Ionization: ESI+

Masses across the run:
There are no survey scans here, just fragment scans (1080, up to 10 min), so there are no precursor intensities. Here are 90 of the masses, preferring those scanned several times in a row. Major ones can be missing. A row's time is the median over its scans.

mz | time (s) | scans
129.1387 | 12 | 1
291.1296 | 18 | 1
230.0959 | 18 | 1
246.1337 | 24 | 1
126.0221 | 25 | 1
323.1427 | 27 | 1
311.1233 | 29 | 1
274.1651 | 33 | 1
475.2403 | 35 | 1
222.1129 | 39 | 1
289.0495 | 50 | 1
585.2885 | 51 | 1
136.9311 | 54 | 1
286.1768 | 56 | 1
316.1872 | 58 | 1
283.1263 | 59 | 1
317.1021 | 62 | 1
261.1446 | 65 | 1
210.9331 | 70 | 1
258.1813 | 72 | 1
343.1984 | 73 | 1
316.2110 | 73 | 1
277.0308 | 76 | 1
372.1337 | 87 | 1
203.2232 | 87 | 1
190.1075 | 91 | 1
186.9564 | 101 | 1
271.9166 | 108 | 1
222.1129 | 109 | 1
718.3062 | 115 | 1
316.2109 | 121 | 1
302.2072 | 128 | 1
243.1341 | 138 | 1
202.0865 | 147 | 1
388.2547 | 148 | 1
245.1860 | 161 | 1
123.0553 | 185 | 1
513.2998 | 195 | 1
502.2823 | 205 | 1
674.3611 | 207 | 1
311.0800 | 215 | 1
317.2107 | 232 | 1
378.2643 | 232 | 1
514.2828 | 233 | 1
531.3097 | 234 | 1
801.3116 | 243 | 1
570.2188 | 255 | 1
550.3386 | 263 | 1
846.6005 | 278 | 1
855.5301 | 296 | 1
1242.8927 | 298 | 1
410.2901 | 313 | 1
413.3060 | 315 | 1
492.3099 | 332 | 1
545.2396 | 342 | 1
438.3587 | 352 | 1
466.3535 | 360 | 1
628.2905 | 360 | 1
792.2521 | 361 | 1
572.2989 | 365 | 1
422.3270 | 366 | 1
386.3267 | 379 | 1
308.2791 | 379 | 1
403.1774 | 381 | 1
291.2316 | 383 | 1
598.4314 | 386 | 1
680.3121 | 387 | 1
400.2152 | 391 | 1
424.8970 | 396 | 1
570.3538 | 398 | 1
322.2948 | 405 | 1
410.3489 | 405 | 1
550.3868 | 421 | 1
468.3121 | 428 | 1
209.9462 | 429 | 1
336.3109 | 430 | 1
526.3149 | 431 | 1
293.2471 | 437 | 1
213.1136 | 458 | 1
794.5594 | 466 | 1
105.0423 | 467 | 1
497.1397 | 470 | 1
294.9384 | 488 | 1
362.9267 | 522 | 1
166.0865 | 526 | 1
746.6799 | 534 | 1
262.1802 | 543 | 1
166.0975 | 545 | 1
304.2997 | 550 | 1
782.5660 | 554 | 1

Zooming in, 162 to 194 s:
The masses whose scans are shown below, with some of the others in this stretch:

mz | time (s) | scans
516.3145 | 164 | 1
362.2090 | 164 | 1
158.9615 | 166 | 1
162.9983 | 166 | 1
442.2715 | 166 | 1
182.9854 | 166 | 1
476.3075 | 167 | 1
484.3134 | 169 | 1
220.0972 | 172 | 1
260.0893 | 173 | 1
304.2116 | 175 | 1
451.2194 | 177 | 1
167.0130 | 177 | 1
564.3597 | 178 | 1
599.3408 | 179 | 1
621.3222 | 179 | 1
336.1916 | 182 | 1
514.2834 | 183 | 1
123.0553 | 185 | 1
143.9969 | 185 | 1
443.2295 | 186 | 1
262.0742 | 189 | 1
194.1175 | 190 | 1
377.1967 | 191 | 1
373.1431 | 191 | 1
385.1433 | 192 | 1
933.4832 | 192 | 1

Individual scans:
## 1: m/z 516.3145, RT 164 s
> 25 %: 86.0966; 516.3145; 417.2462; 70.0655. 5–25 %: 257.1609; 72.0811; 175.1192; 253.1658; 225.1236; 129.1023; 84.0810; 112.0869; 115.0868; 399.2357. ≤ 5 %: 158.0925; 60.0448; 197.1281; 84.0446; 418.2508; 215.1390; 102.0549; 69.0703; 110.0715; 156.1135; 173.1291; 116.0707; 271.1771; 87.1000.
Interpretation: C22H42N7O7+; most likely C22H41N7O7 as [M+H]+. No structure assigned. (p = 0.84).
Assigned peaks:
  60.0448 = C2H6NO+
  70.0655 = C4H8N+
  72.0811 = C4H10N+
  84.0446 = C4H6NO+
  84.0810 = C5H10N+
  86.0966 = C5H12N+
  112.0869 = C5H10N3+
  115.0868 = C5H11N2O+
  129.1023 = C6H13N2O+
  158.0925 = C6H12N3O2+
  175.1192 = C6H15N4O2+
  197.1281 = C10H17N2O2+
  215.1390 = C10H19N2O3+
  225.1236 = C11H17N2O3+
  257.1609 = C11H21N4O3+
  399.2357 = C17H31N6O5+
  417.2462 = C17H33N6O6+ (C5H9NO lost)
  516.3145 = precursor

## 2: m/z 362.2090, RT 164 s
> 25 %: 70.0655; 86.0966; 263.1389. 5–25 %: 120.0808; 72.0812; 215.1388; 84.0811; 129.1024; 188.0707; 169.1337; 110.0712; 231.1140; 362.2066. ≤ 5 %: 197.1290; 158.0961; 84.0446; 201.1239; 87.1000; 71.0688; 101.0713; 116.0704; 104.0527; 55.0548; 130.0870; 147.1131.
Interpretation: C19H28N3O4+; most likely C19H27N3O4 as [M+H]+. No structure assigned. (p = 0.77).
Assigned peaks:
  70.0655 = C4H8N+
  72.0812 = C4H10N+
  84.0446 = C4H6NO+
  84.0811 = C5H10N+
  86.0966 = C5H12N+
  110.0712 = C5H8N3+
  120.0808 = C8H10N+
  129.1024 = C6H13N2O+
  158.0961 = C11H12N+
  169.1337 = C9H17N2O+
  188.0707 = C11H10NO2+
  197.1290 = C10H17N2O2+
  215.1388 = C10H19N2O3+
  231.1140 = C13H15N2O2+
  263.1389 = C14H19N2O3+ (C5H9NO lost)
  362.2066 = precursor
Possible structures for C19H27N3O4 [M+H]+ (probability):
  Pro-Phe-Val, CC(C)C(NC(=O)C(Cc1ccccc1)NC(=O)C1CCCN1)C(=O)O: 0.09
  Phe-Pro-Val, CC(C)C(NC(=O)C1CCCN1C(=O)C(N)Cc1ccccc1)C(=O)O: 0.03
  something else: 0.88

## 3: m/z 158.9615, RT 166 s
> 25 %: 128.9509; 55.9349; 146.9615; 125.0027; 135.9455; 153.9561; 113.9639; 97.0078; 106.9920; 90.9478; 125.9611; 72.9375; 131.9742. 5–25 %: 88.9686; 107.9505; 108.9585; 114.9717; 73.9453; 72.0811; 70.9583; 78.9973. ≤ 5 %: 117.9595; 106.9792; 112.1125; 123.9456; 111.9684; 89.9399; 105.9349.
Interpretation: Reads as salt cluster ion. (p = 0.80)

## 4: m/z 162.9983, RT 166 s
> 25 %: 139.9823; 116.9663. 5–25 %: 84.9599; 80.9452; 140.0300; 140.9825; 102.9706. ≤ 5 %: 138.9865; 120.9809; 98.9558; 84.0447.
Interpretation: Reads as inorganic or metal-containing ion. A better scan would help confirm this. (p = 0.78)

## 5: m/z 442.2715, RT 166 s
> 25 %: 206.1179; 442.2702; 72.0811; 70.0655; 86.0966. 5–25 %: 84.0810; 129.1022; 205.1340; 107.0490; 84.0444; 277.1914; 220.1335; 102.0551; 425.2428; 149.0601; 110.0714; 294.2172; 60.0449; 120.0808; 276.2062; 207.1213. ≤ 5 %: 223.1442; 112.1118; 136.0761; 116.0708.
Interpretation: C25H36N3O4+; most likely C25H35N3O4 as [M+H]+. No structure assigned. (p = 0.84). Likely class: Phenols.
Assigned peaks:
  60.0449 = C2H6NO+
  70.0655 = C4H8N+
  72.0811 = C4H10N+
  84.0444 = C4H6NO+
  84.0810 = C5H10N+
  86.0966 = C5H12N+
  102.0551 = C4H8NO2+
  107.0490 = C7H7O+
  110.0714 = C5H8N3+
  120.0808 = C8H10N+
  129.1022 = C6H13N2O+
  149.0601 = C9H9O2+
  205.1340 = C12H17N2O+
  206.1179 = C12H16NO2+
  220.1335 = C13H18NO2+
  276.2062 = C16H26N3O+
  277.1914 = C16H25N2O2+
  294.2172 = C16H28N3O2+
  425.2428 = C25H33N2O4+ (NH3 lost)
  442.2702 = precursor
Possible structures for C25H35N3O4 [M+H]+ (probability):
  NCCCCN(CCCNC(=O)CCc1ccc(O)cc1)C(=O)CCc1ccc(O)cc1 (in silico): 0.09
  O=C(CCc1ccc(O)cc1)NCCCCNCCCNC(=O)CCc1ccc(O)cc1 (in silico): 0.05
  something else: 0.86

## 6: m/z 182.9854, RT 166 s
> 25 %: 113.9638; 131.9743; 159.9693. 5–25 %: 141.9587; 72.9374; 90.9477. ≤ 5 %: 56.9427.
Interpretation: Reads as inorganic or metal-containing ion. (p = 0.80)

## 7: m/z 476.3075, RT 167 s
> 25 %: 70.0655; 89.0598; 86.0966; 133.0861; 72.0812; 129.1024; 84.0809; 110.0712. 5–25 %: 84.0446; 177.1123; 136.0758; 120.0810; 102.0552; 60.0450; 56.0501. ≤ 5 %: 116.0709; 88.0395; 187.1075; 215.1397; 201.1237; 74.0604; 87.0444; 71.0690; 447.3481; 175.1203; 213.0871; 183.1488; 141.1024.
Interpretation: Tentative composition C21H42N5O7+. This ion alone may not settle the call. (p = 0.76).
Assigned peaks:
  56.0501 = C3H6N+
  60.0450 = C2H6NO+
  70.0655 = C4H8N+
  72.0812 = C4H10N+
  84.0446 = C4H6NO+
  84.0809 = C5H10N+
  86.0966 = C5H12N+
  88.0395 = C3H6NO2+
  89.0598 = C4H9O2+
  102.0552 = C4H8NO2+
  110.0712 = C5H8N3+
  116.0709 = C5H10NO2+
  120.0810 = C8H10N+
  129.1024 = C6H13N2O+
  133.0861 = C6H13O3+
  136.0758 = C8H10NO+
  177.1123 = C8H17O4+
  187.1075 = C8H15N2O3+
  201.1237 = C9H17N2O3+
  215.1397 = C10H19N2O3+

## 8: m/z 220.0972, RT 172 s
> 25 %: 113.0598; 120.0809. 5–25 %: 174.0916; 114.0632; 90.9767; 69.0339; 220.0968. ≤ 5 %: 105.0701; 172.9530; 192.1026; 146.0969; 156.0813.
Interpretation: Composition C12H14NO3+; not identified further. (p = 1.00).
Assigned peaks:
  69.0339 = C4H5O+
  105.0701 = C8H9+
  113.0598 = C6H9O2+
  120.0809 = C8H10N+
  174.0916 = C11H12NO+ (CH2O2 lost)
  220.0968 = precursor

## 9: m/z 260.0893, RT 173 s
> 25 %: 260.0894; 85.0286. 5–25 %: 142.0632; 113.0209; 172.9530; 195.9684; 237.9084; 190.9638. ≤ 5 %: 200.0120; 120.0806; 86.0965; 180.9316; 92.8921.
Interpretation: Tentatively N-lactoyl-phenylalanine, CC(O)C(=O)NC(Cc1ccccc1)C(=O)O or a related isomer (C12H15NO4, [M+Na]+). (p = 0.66). Likely class: Carboxylic acids and derivatives. A better scan would help confirm this.
Assigned peaks:
  85.0286 = C4H5O2+
  86.0965 = C5H12N+
  113.0209 = C3H6NaO3+
  120.0806 = C8H10N+
  142.0632 = C8H9NNa+
  260.0894 = precursor
Possible structures for C12H15NO4 [M+Na]+ (probability):
  N-lactoyl-phenylalanine, CC(O)C(=O)NC(Cc1ccccc1)C(=O)O: 0.41
  2-(ethoxycarbonylamino)-3-phenylpropanoic acid, CCOC(=O)NC(Cc1ccccc1)C(=O)O: 0.04
  2-[(2-methoxyacetyl)amino]-3-phenylpropanoic acid, COCC(=O)NC(Cc1ccccc1)C(=O)O: 0.03
  3-hydroxypropionyl phenylalanine, O=C(CCO)NC(Cc1ccccc1)C(=O)O: 0.03
  something else: 0.49

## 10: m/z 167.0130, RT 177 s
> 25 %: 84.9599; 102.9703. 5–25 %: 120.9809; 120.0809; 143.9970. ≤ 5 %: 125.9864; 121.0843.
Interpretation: Likely calcium adduct ion: CaC5H7N2O2+. (p = 0.86)

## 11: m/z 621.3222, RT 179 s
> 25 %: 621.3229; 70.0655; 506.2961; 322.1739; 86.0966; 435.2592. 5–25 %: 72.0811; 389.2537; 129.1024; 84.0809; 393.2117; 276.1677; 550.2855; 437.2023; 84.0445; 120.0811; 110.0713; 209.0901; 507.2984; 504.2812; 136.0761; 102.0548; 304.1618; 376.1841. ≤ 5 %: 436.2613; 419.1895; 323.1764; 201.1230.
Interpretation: C27H46N6NaO9+; most likely C27H46N6O9 as [M+Na]+. No structure assigned. (p = 0.89).
Assigned peaks:
  70.0655 = C4H8N+
  72.0811 = C4H10N+
  84.0445 = C4H6NO+
  84.0809 = C5H10N+
  86.0966 = C5H12N+
  102.0548 = C4H8NO2+
  110.0713 = C5H8N3+
  120.0811 = C8H10N+
  129.1024 = C6H13N2O+
  136.0761 = C8H10NO+
  201.1230 = C9H17N2O3+
  209.0901 = C8H14N2NaO3+
  304.1618 = C11H22N5O5+
  621.3229 = precursor

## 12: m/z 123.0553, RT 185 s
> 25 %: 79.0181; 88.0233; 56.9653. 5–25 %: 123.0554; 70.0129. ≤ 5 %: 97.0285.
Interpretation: C6H7N2O+; most likely C6H6N2O as [M+H]+. No structure assigned.

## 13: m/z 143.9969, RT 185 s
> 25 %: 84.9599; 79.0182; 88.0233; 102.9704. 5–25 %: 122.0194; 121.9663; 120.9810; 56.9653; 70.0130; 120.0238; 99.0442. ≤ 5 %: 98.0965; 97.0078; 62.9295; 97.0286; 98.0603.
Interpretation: Reads as inorganic or metal-containing ion. A better scan would help confirm this. (p = 0.78)

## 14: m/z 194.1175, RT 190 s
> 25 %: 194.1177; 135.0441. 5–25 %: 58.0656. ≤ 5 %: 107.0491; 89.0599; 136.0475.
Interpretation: Tentatively (4-carboxyphenyl)methyl-trimethylazanium, C[N+](C)(C)Cc1ccc(C(=O)O)cc1 (C11H16NO2, [M]+). (p = 0.58).
Assigned peaks:
  58.0656 = C3H8N+
  107.0491 = C7H7O+ (C4H9NO lost)
  135.0441 = C8H7O2+ (C3H9N lost)
  194.1177 = precursor
Possible structures for C11H16NO2 [M]+ (probability):
  (4-carboxyphenyl)methyl-trimethylazanium, C[N+](C)(C)Cc1ccc(C(=O)O)cc1: 0.58
  (3-carboxyphenyl)methyl-trimethylazanium, C[N+](C)(C)Cc1cccc(C(=O)O)c1: 0.06
  something else: 0.36

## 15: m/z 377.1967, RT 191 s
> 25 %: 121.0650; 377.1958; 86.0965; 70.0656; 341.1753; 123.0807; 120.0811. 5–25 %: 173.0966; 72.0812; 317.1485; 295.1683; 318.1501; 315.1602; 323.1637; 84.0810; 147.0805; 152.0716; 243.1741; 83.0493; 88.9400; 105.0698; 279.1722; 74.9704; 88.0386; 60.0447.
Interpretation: Ranked ion formulas (unconfirmed): C22H25N4O2+, score 0.08. Neutral losses: 2 H2O to 341.1753. Low-mass fragments fit 123.0807 C8H11O+, 121.0650 C8H9O+, 120.0811 C8H10N+, 105.0698 C8H9+, 86.0965 C5H12N+, 84.0810 C5H10N+, 83.0493 C5H7O+, 72.0812 C4H10N+, 70.0656 C4H8N+, 60.0447 C2H6NO+. Often a marker: 120.0811 (phenylalanine immonium), 86.0965 (leucine or isoleucine immonium), 70.0656 (proline immonium); isomers are possible.

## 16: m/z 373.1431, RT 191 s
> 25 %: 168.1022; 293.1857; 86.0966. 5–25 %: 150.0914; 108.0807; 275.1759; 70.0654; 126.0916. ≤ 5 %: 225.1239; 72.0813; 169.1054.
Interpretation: Ranked ion formulas (unconfirmed): C16H25N2O6S+, score 0.64. Top candidate: [M+H]+ of C16H24N2O6S. If C16H25N2O6S+: peaks explained: 293.1857 C16H25N2O3+, 275.1759 C16H23N2O2+, 168.1022 C9H14NO2+, 150.0914 C9H12NO+, 126.0916 C7H12NO+, 108.0807 C7H10N+, 86.0966 C5H12N+, 70.0654 C4H8N+. Neutral losses: SO3 to 293.1857.

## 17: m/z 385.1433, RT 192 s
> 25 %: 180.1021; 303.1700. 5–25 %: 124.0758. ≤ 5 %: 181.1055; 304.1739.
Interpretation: Ranked ion formulas (unconfirmed): C17H25N2O6S+, score 0.68. Top candidate: [M+H]+ of C17H24N2O6S. If C17H25N2O6S+: fragment formulas: 303.1700 C17H23N2O3+, 180.1021 C10H14NO2+, 124.0758 C7H10NO+.

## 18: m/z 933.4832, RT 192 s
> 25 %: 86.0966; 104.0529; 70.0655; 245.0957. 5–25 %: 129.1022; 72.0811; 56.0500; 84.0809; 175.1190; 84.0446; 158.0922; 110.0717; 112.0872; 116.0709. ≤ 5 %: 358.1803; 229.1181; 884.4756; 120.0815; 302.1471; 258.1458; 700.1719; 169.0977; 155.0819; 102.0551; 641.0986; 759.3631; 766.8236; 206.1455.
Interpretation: Low-mass fragments fit 158.0922 C6H12N3O2+, 116.0709 C5H10NO2+, 112.0872 C5H10N3+, 86.0966 C5H12N+, 84.0809 C5H10N+, 84.0446 C4H6NO+, 72.0811 C4H10N+, 70.0655 C4H8N+, 56.0500 C3H6N+. Often a marker: 86.0966 (leucine or isoleucine immonium), 70.0655 (proline immonium); isomers are possible.

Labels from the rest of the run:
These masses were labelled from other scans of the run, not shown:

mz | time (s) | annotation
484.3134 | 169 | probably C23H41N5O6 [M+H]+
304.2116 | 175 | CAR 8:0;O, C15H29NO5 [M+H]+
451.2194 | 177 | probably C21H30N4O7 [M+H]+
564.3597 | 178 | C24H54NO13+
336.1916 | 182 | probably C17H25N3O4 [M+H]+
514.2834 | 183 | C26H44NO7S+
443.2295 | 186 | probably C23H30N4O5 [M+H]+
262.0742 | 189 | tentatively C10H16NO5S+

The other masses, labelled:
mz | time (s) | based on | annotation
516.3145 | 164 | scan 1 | probably C22H41N7O7 [M+H]+
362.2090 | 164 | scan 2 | probably C19H27N3O4 [M+H]+
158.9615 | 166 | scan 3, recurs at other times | probably a salt cluster ion (perhaps background, or a peak's tail)
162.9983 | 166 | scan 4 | probably an inorganic or metal-containing ion
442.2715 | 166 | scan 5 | probably C25H35N3O4 [M+H]+
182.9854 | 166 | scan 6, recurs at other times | probably an inorganic or metal-containing ion (perhaps background, or a peak's tail)
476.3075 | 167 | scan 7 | tentatively C21H42N5O7+
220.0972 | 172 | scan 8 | C12H14NO3+
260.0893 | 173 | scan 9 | tentatively N-lactoyl-phenylalanine or an isomer, C12H15NO4 [M+Na]+
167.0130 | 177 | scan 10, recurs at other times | probably a calcium adduct ion (perhaps background, or a peak's tail)
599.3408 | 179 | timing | probably [M+H]+ of the molecule that gives 621.3222 (C27H46N6O9)
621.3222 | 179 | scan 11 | probably C27H46N6O9 [M+Na]+
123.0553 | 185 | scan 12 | probably C6H6N2O [M+H]+
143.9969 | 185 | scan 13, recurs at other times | probably an inorganic or metal-containing ion (perhaps background, or a peak's tail)
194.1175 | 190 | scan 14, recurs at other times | tentatively (4-carboxyphenyl)methyl-trimethylazanium, C11H16NO2 [M]+, usually a lab contaminant (perhaps background, or a peak's tail)
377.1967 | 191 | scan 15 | unknown
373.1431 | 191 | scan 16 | unknown
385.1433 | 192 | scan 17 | unknown
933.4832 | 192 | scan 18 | unknown

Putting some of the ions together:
- At 179 s, 2 masses probably come from one molecule, C27H46N6O9: 621.3222 [M+Na]+ and 599.3408 [M+H]+.